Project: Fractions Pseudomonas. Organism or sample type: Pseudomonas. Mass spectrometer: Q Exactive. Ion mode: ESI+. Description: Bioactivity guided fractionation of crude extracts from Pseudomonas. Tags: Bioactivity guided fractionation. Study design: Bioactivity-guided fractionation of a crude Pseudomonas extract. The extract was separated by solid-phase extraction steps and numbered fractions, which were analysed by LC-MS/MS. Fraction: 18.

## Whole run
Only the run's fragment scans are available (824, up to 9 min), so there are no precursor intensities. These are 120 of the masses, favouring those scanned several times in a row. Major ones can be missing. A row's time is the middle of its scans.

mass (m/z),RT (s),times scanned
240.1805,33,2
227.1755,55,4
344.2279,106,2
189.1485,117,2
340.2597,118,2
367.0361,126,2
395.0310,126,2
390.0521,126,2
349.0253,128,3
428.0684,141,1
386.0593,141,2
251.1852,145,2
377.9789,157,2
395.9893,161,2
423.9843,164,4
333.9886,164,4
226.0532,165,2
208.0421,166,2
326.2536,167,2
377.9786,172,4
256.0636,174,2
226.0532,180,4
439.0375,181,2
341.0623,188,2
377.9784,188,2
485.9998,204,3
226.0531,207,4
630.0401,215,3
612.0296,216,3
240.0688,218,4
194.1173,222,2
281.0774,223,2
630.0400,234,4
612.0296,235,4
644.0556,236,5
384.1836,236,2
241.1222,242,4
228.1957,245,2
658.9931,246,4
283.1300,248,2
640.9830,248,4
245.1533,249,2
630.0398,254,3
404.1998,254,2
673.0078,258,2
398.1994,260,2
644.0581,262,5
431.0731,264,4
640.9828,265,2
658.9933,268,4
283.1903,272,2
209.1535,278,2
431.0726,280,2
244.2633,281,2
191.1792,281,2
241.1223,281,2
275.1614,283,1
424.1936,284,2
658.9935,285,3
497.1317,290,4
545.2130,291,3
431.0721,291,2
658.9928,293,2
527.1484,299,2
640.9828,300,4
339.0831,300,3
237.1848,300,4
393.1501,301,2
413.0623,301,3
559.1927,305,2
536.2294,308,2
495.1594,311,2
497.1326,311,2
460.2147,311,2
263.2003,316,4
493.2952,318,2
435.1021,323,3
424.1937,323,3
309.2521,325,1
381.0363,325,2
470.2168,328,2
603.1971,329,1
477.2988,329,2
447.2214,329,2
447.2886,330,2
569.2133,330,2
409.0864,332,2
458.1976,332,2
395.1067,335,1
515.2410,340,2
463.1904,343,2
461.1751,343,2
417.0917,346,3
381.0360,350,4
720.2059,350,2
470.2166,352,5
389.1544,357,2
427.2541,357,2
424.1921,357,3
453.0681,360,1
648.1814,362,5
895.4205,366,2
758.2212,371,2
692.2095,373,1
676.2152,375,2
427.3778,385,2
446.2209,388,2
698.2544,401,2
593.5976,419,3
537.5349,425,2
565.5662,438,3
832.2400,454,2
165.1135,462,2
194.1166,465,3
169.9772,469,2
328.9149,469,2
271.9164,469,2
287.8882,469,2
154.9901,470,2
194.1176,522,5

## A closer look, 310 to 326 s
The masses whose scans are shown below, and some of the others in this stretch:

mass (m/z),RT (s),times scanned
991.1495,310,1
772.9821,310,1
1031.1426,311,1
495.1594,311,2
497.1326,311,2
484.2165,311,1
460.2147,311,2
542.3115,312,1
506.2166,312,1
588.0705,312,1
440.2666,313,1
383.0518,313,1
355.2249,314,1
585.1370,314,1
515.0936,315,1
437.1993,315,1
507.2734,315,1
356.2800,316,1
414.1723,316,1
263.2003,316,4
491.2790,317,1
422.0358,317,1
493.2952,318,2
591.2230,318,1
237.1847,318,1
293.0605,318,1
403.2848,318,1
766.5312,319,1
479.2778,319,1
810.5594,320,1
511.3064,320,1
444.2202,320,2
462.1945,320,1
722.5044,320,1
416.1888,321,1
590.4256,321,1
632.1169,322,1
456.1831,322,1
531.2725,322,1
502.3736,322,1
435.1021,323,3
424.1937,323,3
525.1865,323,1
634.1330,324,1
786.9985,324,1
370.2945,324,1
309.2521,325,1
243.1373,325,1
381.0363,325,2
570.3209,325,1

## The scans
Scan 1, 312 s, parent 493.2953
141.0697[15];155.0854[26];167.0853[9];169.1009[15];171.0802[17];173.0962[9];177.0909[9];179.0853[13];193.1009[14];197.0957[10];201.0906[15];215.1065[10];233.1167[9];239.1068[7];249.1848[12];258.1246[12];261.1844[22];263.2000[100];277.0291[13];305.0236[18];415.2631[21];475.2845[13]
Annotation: C31H41O5+; most likely C31H40O5 as [M+H]+. No structure assigned. Estimated probability 0.75.
Peak formulas, by exact mass:
- 141.0697 = C11H9+
- 155.0854 = C12H11+
- 167.0853 = C13H11+
- 169.1009 = C13H13+
- 171.0802 = C12H11O+
- 173.0962 = C12H13O+
- 177.0909 = C11H13O2+
- 179.0853 = C14H11+
- 193.1009 = C15H13+
- 197.0957 = C14H13O+
- 201.0906 = C13H13O2+
- 215.1065 = C14H15O2+
- 233.1167 = C14H17O3+
- 239.1068 = C16H15O2+
- 249.1848 = C16H25O2+
- 258.1246 = C16H18O3+•
- 261.1844 = C17H25O2+
- 263.2000 = C17H27O2+
- 415.2631 = C29H35O2+ loss of C2H6O3
- 475.2845 = C31H39O4+ loss of H2O

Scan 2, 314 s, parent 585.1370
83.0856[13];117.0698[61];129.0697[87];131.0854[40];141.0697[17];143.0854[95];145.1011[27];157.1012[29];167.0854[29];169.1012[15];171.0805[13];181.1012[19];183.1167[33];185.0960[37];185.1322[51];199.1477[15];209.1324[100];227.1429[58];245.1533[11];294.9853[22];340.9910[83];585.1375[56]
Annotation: By mass alone: 169.1012 C13H13+, 157.1012 C12H13+, 145.1011 C11H13+, 143.0854 C11H11+, 141.0697 C11H9+, 131.0854 C10H11+, 129.0697 C10H9+, 117.0698 C9H9+, 83.0856 C6H11+. Tentative formulas, best first: C25H30O14P+, score 0.25; C32H25O11+, score 0.18.

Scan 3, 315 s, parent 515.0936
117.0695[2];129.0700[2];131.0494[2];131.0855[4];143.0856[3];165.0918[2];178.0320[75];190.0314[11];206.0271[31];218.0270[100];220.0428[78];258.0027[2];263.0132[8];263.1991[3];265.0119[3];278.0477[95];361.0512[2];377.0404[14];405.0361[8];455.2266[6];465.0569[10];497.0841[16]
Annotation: Mass differences fit H2O to 497.0841. Tentative formulas, best first: C24H23N2O7S2+, score 0.42.

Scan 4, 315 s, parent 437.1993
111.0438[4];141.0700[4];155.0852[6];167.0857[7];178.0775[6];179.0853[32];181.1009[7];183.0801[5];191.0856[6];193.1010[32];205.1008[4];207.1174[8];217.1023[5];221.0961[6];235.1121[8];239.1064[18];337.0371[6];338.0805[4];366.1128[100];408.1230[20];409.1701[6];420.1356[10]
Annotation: By mass alone: 155.0852 C12H11+. Tentative formulas, best first: C23H33O6S+, score 0.16.

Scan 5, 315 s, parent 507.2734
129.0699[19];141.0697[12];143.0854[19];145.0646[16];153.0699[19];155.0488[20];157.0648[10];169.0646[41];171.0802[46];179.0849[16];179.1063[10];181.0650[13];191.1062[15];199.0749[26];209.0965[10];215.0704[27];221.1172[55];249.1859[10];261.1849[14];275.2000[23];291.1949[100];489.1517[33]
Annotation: Best ion formula, uncertain: C31H39O6+. Estimated probability 0.60.
Peak formulas, by exact mass:
- 129.0699 = C10H9+
- 141.0697 = C11H9+
- 143.0854 = C11H11+
- 145.0646 = C10H9O+
- 153.0699 = C12H9+
- 155.0488 = C11H7O+
- 157.0648 = C11H9O+
- 169.0646 = C12H9O+
- 171.0802 = C12H11O+
- 179.0849 = C14H11+
- 179.1063 = C11H15O2+
- 181.0650 = C13H9O+
- 191.1062 = C12H15O2+
- 199.0749 = C13H11O2+
- 209.0965 = C15H13O+
- 215.0704 = C13H11O3+
- 221.1172 = C13H17O3+
- 261.1849 = C17H25O2+
- 275.2000 = C18H27O2+
- 291.1949 = C18H27O3+

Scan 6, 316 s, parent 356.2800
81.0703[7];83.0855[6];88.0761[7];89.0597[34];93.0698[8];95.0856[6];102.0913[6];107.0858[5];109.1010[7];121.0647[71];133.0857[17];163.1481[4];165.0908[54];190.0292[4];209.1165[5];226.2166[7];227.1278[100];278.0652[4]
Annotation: [M+NH4]+ of C20H34O4; best candidate, uncertain: CC(C)(C)CC(C)(C)c1ccc(OCCOCCOCCO)cc1. Estimated probability 0.61.
Peak formulas, by exact mass:
- 81.0703 = C6H9+
- 83.0855 = C6H11+
- 93.0698 = C7H9+
- 95.0856 = C7H11+
- 107.0858 = C8H11+
- 109.1010 = C8H13+
- 121.0647 = C8H9O+
- 163.1481 = C12H19+ loss of C8H19NO4
- 165.0908 = C10H13O2+
- 226.2166 = C14H28NO+ loss of C6H10O3
- 227.1278 = C12H19O4+ loss of C8H19N
Possible structures for C20H34O4 [M+NH4]+ (probability):
- CC(C)(C)CC(C)(C)c1ccc(OCCOCCOCCO)cc1, p=61%
- CCCCCC(C)(C)c1ccc(OCCOCCOCCO)cc1, p=6%
- something else, p=33%

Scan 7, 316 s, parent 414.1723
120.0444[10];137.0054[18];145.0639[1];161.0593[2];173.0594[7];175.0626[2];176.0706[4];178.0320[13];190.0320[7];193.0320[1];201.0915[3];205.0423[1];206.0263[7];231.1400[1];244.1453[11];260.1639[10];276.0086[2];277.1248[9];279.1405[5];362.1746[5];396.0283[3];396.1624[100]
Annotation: C23H28NO4S+; most likely C23H27NO4S as [M+H]+. No structure assigned. Estimated probability 0.97. Likely class: Benzene and substituted derivatives.
Peak formulas, by exact mass:
- 120.0444 = C7H6NO+
- 137.0054 = C7H5OS+
- 173.0594 = C11H9O2+
- 176.0706 = C10H10NO2+
- 178.0320 = C9H8NOS+
- 190.0320 = C10H8NOS+
- 206.0263 = C10H8NO2S+
- 244.1453 = C16H20O2+•
- 260.1639 = C16H22NO2+ loss of C7H6O2S
- 277.1248 = C16H21O2S+ loss of C7H7NO2
- 279.1405 = C16H23O2S+ loss of C7H5NO2
- 362.1746 = C23H24NO3+
- 396.1624 = C23H26NO3S+ loss of H2O

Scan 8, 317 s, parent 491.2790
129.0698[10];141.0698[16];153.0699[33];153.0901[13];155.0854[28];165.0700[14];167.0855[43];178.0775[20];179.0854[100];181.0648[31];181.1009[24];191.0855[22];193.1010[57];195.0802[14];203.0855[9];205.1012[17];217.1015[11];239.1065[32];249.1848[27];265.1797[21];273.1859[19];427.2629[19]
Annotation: Best ion formula, uncertain: C31H39O5+. Estimated probability 0.58.
Peak formulas, by exact mass:
- 129.0698 = C10H9+
- 141.0698 = C11H9+
- 153.0699 = C12H9+
- 153.0901 = C9H13O2+
- 155.0854 = C12H11+
- 165.0700 = C13H9+
- 167.0855 = C13H11+
- 178.0775 = C14H10+•
- 179.0854 = C14H11+
- 181.0648 = C13H9O+
- 181.1009 = C14H13+
- 191.0855 = C15H11+
- 193.1010 = C15H13+
- 195.0802 = C14H11O+
- 203.0855 = C16H11+
- 205.1012 = C16H13+
- 217.1015 = C17H13+
- 239.1065 = C16H15O2+
- 249.1848 = C16H25O2+
- 265.1797 = C16H25O3+
- 273.1859 = C18H25O2+
- 427.2629 = C30H35O2+ loss of CH2O2 + H2O

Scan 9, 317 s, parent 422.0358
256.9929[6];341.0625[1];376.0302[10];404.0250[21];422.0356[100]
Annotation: Best ion formula, uncertain: C21H13ClN3O3S+. Estimated probability 0.56.
Peak formulas, by exact mass:
- 256.9929 = C13H6ClN2S+ loss of C8H7NO3
- 376.0302 = C20H11ClN3OS+ loss of CH2O2
- 404.0250 = C21H11ClN3O2S+ loss of H2O
- 422.0356 = C21H13ClN3O3S+ precursor

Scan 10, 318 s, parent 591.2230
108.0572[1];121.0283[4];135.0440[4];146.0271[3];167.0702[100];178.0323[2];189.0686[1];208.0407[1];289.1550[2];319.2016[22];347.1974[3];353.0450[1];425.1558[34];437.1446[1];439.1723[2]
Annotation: Unassigned.

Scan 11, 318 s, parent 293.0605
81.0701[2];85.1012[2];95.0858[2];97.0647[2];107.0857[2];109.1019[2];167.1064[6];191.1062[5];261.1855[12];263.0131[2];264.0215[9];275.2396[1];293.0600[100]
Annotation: By mass alone: 107.0857 C8H11+, 97.0647 C6H9O+, 95.0858 C7H11+, 85.1012 C6H13+, 81.0701 C6H9+.

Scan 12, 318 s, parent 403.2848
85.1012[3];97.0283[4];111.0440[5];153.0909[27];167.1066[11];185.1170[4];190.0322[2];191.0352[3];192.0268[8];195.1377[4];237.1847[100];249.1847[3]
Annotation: Tentative formulas, best first: C25H39O4+, score 0.58. Under C25H39O4+: assigned ions: 237.1847 C15H25O2+, 167.1066 C10H15O2+, 153.0909 C9H13O2+, 111.0440 C6H7O2+.

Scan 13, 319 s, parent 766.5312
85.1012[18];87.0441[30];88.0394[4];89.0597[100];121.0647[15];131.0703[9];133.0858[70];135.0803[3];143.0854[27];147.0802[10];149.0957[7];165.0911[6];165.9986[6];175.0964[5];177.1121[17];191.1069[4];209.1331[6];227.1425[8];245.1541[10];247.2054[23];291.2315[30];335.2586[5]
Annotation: [M+NH4]+ of C39H72O13; a weak lead is CCCCCCCCCc1ccc(OCCOCCOCCOCCOCCOCCOCCOCCOCCOCCOCCOCCO)cc1 or something close to it. Estimated probability 0.52.
Peak formulas, by exact mass:
- 85.1012 = C6H13+
- 87.0441 = C4H7O2+
- 89.0597 = C4H9O2+
- 121.0647 = C8H9O+
- 131.0703 = C6H11O3+
- 133.0858 = C6H13O3+
- 143.0854 = C11H11+
- 147.0802 = C10H11O+
- 149.0957 = C10H13O+
- 165.0911 = C10H13O2+
- 165.9986 = C3H4NO7+
- 175.0964 = C8H15O4+
- 177.1121 = C8H17O4+
- 209.1331 = C16H17+
- 227.1425 = C16H19O+
- 245.1541 = C16H21O2+
- 247.2054 = C17H27O+
- 291.2315 = C19H31O2+
- 335.2586 = C21H35O3+
Possible structures for C39H72O13 [M+NH4]+ (probability):
- CCCCCCCCCc1ccc(OCCOCCOCCOCCOCCOCCOCCOCCOCCOCCOCCOCCO)cc1, p=33%
- CCCCCCC(C)(C)c1ccc(OCCOCCOCCOCCOCCOCCOCCOCCOCCOCCOCCOCCO)cc1, p=4%
- something else, p=63%

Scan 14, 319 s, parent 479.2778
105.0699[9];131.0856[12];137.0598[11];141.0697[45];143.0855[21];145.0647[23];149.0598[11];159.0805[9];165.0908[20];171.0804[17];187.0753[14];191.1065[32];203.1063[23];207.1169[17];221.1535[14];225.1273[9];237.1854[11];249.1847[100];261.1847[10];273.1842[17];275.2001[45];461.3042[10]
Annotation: By mass alone: 143.0855 C11H11+, 141.0697 C11H9+, 131.0856 C10H11+, 105.0699 C8H9+. Tentative formulas, best first: C30H39O5+, score 0.33.

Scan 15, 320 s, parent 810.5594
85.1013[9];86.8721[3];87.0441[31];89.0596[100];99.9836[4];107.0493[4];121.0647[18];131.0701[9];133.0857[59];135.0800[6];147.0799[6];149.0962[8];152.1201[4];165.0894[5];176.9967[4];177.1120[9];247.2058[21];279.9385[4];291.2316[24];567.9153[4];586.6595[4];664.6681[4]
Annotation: [M+NH4]+ of C41H76O14; a weak lead is CCCCCCCCCc1ccc(OCCOCCOCCOCCOCCOCCOCCOCCOCCOCCOCCOCCOCCO)cc1 or something close to it. Estimated probability 0.52.
Peak formulas, by exact mass:
- 85.1013 = C6H13+
- 87.0441 = C4H7O2+
- 89.0596 = C4H9O2+
- 107.0493 = C7H7O+
- 121.0647 = C8H9O+
- 131.0701 = C6H11O3+
- 133.0857 = C6H13O3+
- 135.0800 = C9H11O+
- 147.0799 = C10H11O+
- 149.0962 = C10H13O+
- 177.1120 = C8H17O4+
- 247.2058 = C17H27O+
- 291.2316 = C19H31O2+
Possible structures for C41H76O14 [M+NH4]+ (probability):
- CCCCCCCCCc1ccc(OCCOCCOCCOCCOCCOCCOCCOCCOCCOCCOCCOCCOCCO)cc1, p=23%
- CCCCCCC(C)(C)c1ccc(OCCOCCOCCOCCOCCOCCOCCOCCOCCOCCOCCOCCOCCO)cc1, p=5%
- CCC(C)CCC(CC)c1ccc(OCCOCCOCCOCCOCCOCCOCCOCCOCCOCCOCCOCCOCCO)cc1, p=5%
- CCCCCC(C)(CC)c1ccc(OCCOCCOCCOCCOCCOCCOCCOCCOCCOCCOCCOCCOCCO)cc1, p=3%
- something else, p=64%

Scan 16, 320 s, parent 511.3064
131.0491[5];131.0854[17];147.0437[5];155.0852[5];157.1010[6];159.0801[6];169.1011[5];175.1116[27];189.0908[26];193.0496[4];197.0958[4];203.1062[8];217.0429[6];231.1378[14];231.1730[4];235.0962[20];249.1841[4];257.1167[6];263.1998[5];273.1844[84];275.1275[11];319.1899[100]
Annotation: Best ion formula, uncertain: C31H43O6+. This scan alone may not settle the call. Estimated probability 0.82.
Peak formulas, by exact mass:
- 131.0491 = C9H7O+
- 131.0854 = C10H11+
- 147.0437 = C9H7O2+
- 155.0852 = C12H11+
- 157.1010 = C12H13+
- 159.0801 = C11H11O+
- 169.1011 = C13H13+
- 175.1116 = C12H15O+
- 189.0908 = C12H13O2+
- 193.0496 = C10H9O4+
- 197.0958 = C14H13O+
- 203.1062 = C13H15O2+
- 231.1378 = C15H19O2+
- 235.0962 = C13H15O4+
- 257.1167 = C16H17O3+
- 263.1998 = C17H27O2+
- 273.1844 = C18H25O2+
- 275.1275 = C16H19O4+
- 319.1899 = C19H27O4+ loss of C12H16O2

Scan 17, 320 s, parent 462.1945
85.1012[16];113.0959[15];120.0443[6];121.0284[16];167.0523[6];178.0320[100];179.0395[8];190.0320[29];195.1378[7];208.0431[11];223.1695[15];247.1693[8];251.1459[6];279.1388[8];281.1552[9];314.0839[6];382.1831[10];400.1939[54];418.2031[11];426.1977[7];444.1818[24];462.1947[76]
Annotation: Mass differences fit CO2 to 418.2031. Tentative formulas, best first: C24H32NO6S+, score 0.84. Under C24H32NO6S+: fragment formulas: 444.1818 C24H30NO5S+, 418.2031 C23H32NO4S+, 400.1939 C23H30NO3S+, 382.1831 C23H28NO2S+, 314.0839 C17H16NO3S+, 279.1388 C19H19O2+, 251.1459 C15H23OS+, 247.1693 C16H23O2+, 223.1695 C14H23O2+, 208.0431 C10H10NO2S+, 195.1378 C12H19O2+, 190.0320 C10H8NOS+, 178.0320 C9H8NOS+, 167.0523 C9H11OS+, 121.0284 C7H5O2+, 120.0443 C7H6NO+, 113.0959 C7H13O+, 85.1012 C6H13+.

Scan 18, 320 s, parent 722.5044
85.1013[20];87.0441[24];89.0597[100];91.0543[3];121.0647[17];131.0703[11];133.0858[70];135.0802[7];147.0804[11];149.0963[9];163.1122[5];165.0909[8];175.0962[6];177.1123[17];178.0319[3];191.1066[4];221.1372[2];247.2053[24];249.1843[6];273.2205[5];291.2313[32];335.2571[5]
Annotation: [M+NH4]+ of C37H68O12; a weak lead is CCCCCCCCCc1ccc(OCCOCCOCCOCCOCCOCCOCCOCCOCCOCCOCCO)cc1 or something close to it. Estimated probability 0.52.
Peak formulas, by exact mass:
- 85.1013 = C6H13+
- 87.0441 = C4H7O2+
- 89.0597 = C4H9O2+
- 121.0647 = C8H9O+
- 131.0703 = C6H11O3+
- 133.0858 = C6H13O3+
- 135.0802 = C9H11O+
- 147.0804 = C10H11O+
- 149.0963 = C10H13O+
- 163.1122 = C11H15O+
- 165.0909 = C10H13O2+
- 175.0962 = C8H15O4+
- 177.1123 = C8H17O4+
- 191.1066 = C12H15O2+
- 247.2053 = C17H27O+
- 249.1843 = C16H25O2+
- 273.2205 = C19H29O+
- 291.2313 = C19H31O2+
- 335.2571 = C21H35O3+
Possible structures for C37H68O12 [M+NH4]+ (probability):
- CCCCCCCCCc1ccc(OCCOCCOCCOCCOCCOCCOCCOCCOCCOCCOCCO)cc1, p=37%
- CCCCCCC(C)(C)c1ccc(OCCOCCOCCOCCOCCOCCOCCOCCOCCOCCOCCO)cc1, p=11%
- CCC(C)CCC(CC)c1ccc(OCCOCCOCCOCCOCCOCCOCCOCCOCCOCCOCCO)cc1, p=6%
- something else, p=46%

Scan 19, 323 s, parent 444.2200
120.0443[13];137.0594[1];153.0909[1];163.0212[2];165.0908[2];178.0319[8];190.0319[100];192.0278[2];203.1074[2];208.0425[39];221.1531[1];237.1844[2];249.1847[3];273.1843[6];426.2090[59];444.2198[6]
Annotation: C25H34NO4S+; most likely C25H33NO4S as [M+H]+. No structure assigned. Estimated probability 0.97.
Peak formulas, by exact mass:
- 120.0443 = C7H6NO+
- 178.0319 = C9H8NOS+
- 190.0319 = C10H8NOS+
- 208.0425 = C10H10NO2S+
- 273.1843 = C18H25O2+ loss of C7H9NO2S
- 426.2090 = C25H32NO3S+ loss of H2O
- 444.2198 = C25H34NO4S+ precursor

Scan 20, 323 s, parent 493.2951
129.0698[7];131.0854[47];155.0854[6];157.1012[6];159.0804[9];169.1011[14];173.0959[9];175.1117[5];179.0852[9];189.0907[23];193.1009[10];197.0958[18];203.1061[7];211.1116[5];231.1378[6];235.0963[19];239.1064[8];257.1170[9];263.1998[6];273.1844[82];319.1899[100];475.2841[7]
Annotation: Best ion formula, uncertain: C31H41O5+. Estimated probability 0.82.
Peak formulas, by exact mass:
- 129.0698 = C10H9+
- 131.0854 = C10H11+
- 155.0854 = C12H11+
- 157.1012 = C12H13+
- 159.0804 = C11H11O+
- 169.1011 = C13H13+
- 173.0959 = C12H13O+
- 175.1117 = C12H15O+
- 179.0852 = C14H11+
- 189.0907 = C12H13O2+
- 193.1009 = C15H13+
- 197.0958 = C14H13O+
- 203.1061 = C13H15O2+
- 211.1116 = C15H15O+
- 231.1378 = C15H19O2+
- 235.0963 = C13H15O4+
- 239.1064 = C16H15O2+
- 257.1170 = C16H17O3+
- 263.1998 = C17H27O2+
- 273.1844 = C18H25O2+
- 319.1899 = C19H27O4+ loss of C12H14O
- 475.2841 = C31H39O4+ loss of H2O

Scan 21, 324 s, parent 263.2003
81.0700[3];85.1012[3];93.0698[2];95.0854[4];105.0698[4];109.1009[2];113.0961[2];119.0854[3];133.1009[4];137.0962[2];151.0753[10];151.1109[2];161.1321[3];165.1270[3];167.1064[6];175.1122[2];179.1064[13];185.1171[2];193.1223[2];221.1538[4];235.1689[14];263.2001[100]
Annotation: Composition C17H27O2+; not identified further. Estimated probability 0.99.
Peak formulas, by exact mass:
- 81.0700 = C6H9+ loss of C11H18O2
- 85.1012 = C6H13+ loss of C11H14O2
- 93.0698 = C7H9+ loss of C10H18O2
- 95.0854 = C7H11+ loss of C10H16O2
- 105.0698 = C8H9+ loss of C9H18O2
- 109.1009 = C8H13+ loss of C9H14O2
- 113.0961 = C7H13O+ loss of C10H14O
- 119.0854 = C9H11+ loss of C8H16O2
- 133.1009 = C10H13+ loss of C7H14O2
- 137.0962 = C9H13O+ loss of C8H14O
- 151.0753 = C9H11O2+ loss of C8H16
- 151.1109 = C10H15O+ loss of C7H12O
- 161.1321 = C12H17+ loss of C5H10O2
- 165.1270 = C11H17O+ loss of C6H10O
- 167.1064 = C10H15O2+ loss of C7H12
- 175.1122 = C12H15O+ loss of C5H12O
- 179.1064 = C11H15O2+ loss of C6H12
- 193.1223 = C12H17O2+ loss of C5H10
- 221.1538 = C14H21O2+ loss of C3H6
- 235.1689 = C15H23O2+ loss of C2H4
- 263.2001 = C17H27O2+ precursor

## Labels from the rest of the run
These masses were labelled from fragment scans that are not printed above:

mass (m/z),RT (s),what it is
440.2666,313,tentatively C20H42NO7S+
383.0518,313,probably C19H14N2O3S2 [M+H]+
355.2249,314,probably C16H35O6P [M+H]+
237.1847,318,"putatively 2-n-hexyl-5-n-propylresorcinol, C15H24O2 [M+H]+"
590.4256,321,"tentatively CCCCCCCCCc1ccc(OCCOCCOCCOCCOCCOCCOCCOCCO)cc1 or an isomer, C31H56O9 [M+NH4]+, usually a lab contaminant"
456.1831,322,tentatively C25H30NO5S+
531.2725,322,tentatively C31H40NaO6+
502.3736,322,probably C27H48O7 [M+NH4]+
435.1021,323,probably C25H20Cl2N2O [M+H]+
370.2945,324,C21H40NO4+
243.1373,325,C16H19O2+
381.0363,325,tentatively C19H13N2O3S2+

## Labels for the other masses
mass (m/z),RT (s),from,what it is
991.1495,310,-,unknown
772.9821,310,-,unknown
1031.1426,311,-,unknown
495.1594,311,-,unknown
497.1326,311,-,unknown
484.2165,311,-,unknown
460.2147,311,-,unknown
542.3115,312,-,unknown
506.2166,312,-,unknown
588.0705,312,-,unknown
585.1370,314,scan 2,unknown
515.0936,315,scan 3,unknown
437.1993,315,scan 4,unknown
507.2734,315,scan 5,tentatively C31H39O6+
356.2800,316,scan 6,"tentatively CC(C)(C)CC(C)(C)c1ccc(OCCOCCOCCO)cc1, C20H34O4 [M+NH4]+, usually a lab contaminant"
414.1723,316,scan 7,probably C23H27NO4S [M+H]+
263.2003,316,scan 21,C17H27O2+
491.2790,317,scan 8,tentatively C31H39O5+
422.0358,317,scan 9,tentatively C21H13ClN3O3S+
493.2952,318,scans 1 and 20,probably C31H40O5 [M+H]+
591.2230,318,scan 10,unknown
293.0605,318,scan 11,unknown
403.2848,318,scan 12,unknown
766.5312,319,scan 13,"tentatively CCCCCCCCCc1ccc(OCCOCCOCCOCCOCCOCCOCCOCCOCCOCCOCCOCCO)cc1 or an isomer, C39H72O13 [M+NH4]+, usually a lab contaminant"
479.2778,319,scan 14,unknown
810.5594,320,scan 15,"tentatively CCCCCCCCCc1ccc(OCCOCCOCCOCCOCCOCCOCCOCCOCCOCCOCCOCCOCCO)cc1 or an isomer, C41H76O14 [M+NH4]+, usually a lab contaminant"
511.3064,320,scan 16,tentatively C31H43O6+
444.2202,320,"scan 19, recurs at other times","probably C25H33NO4S [M+H]+ (perhaps background, or a peak's tail)"
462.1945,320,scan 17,unknown
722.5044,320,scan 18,"tentatively CCCCCCCCCc1ccc(OCCOCCOCCOCCOCCOCCOCCOCCOCCOCCOCCO)cc1 or an isomer, C37H68O12 [M+NH4]+, usually a lab contaminant"
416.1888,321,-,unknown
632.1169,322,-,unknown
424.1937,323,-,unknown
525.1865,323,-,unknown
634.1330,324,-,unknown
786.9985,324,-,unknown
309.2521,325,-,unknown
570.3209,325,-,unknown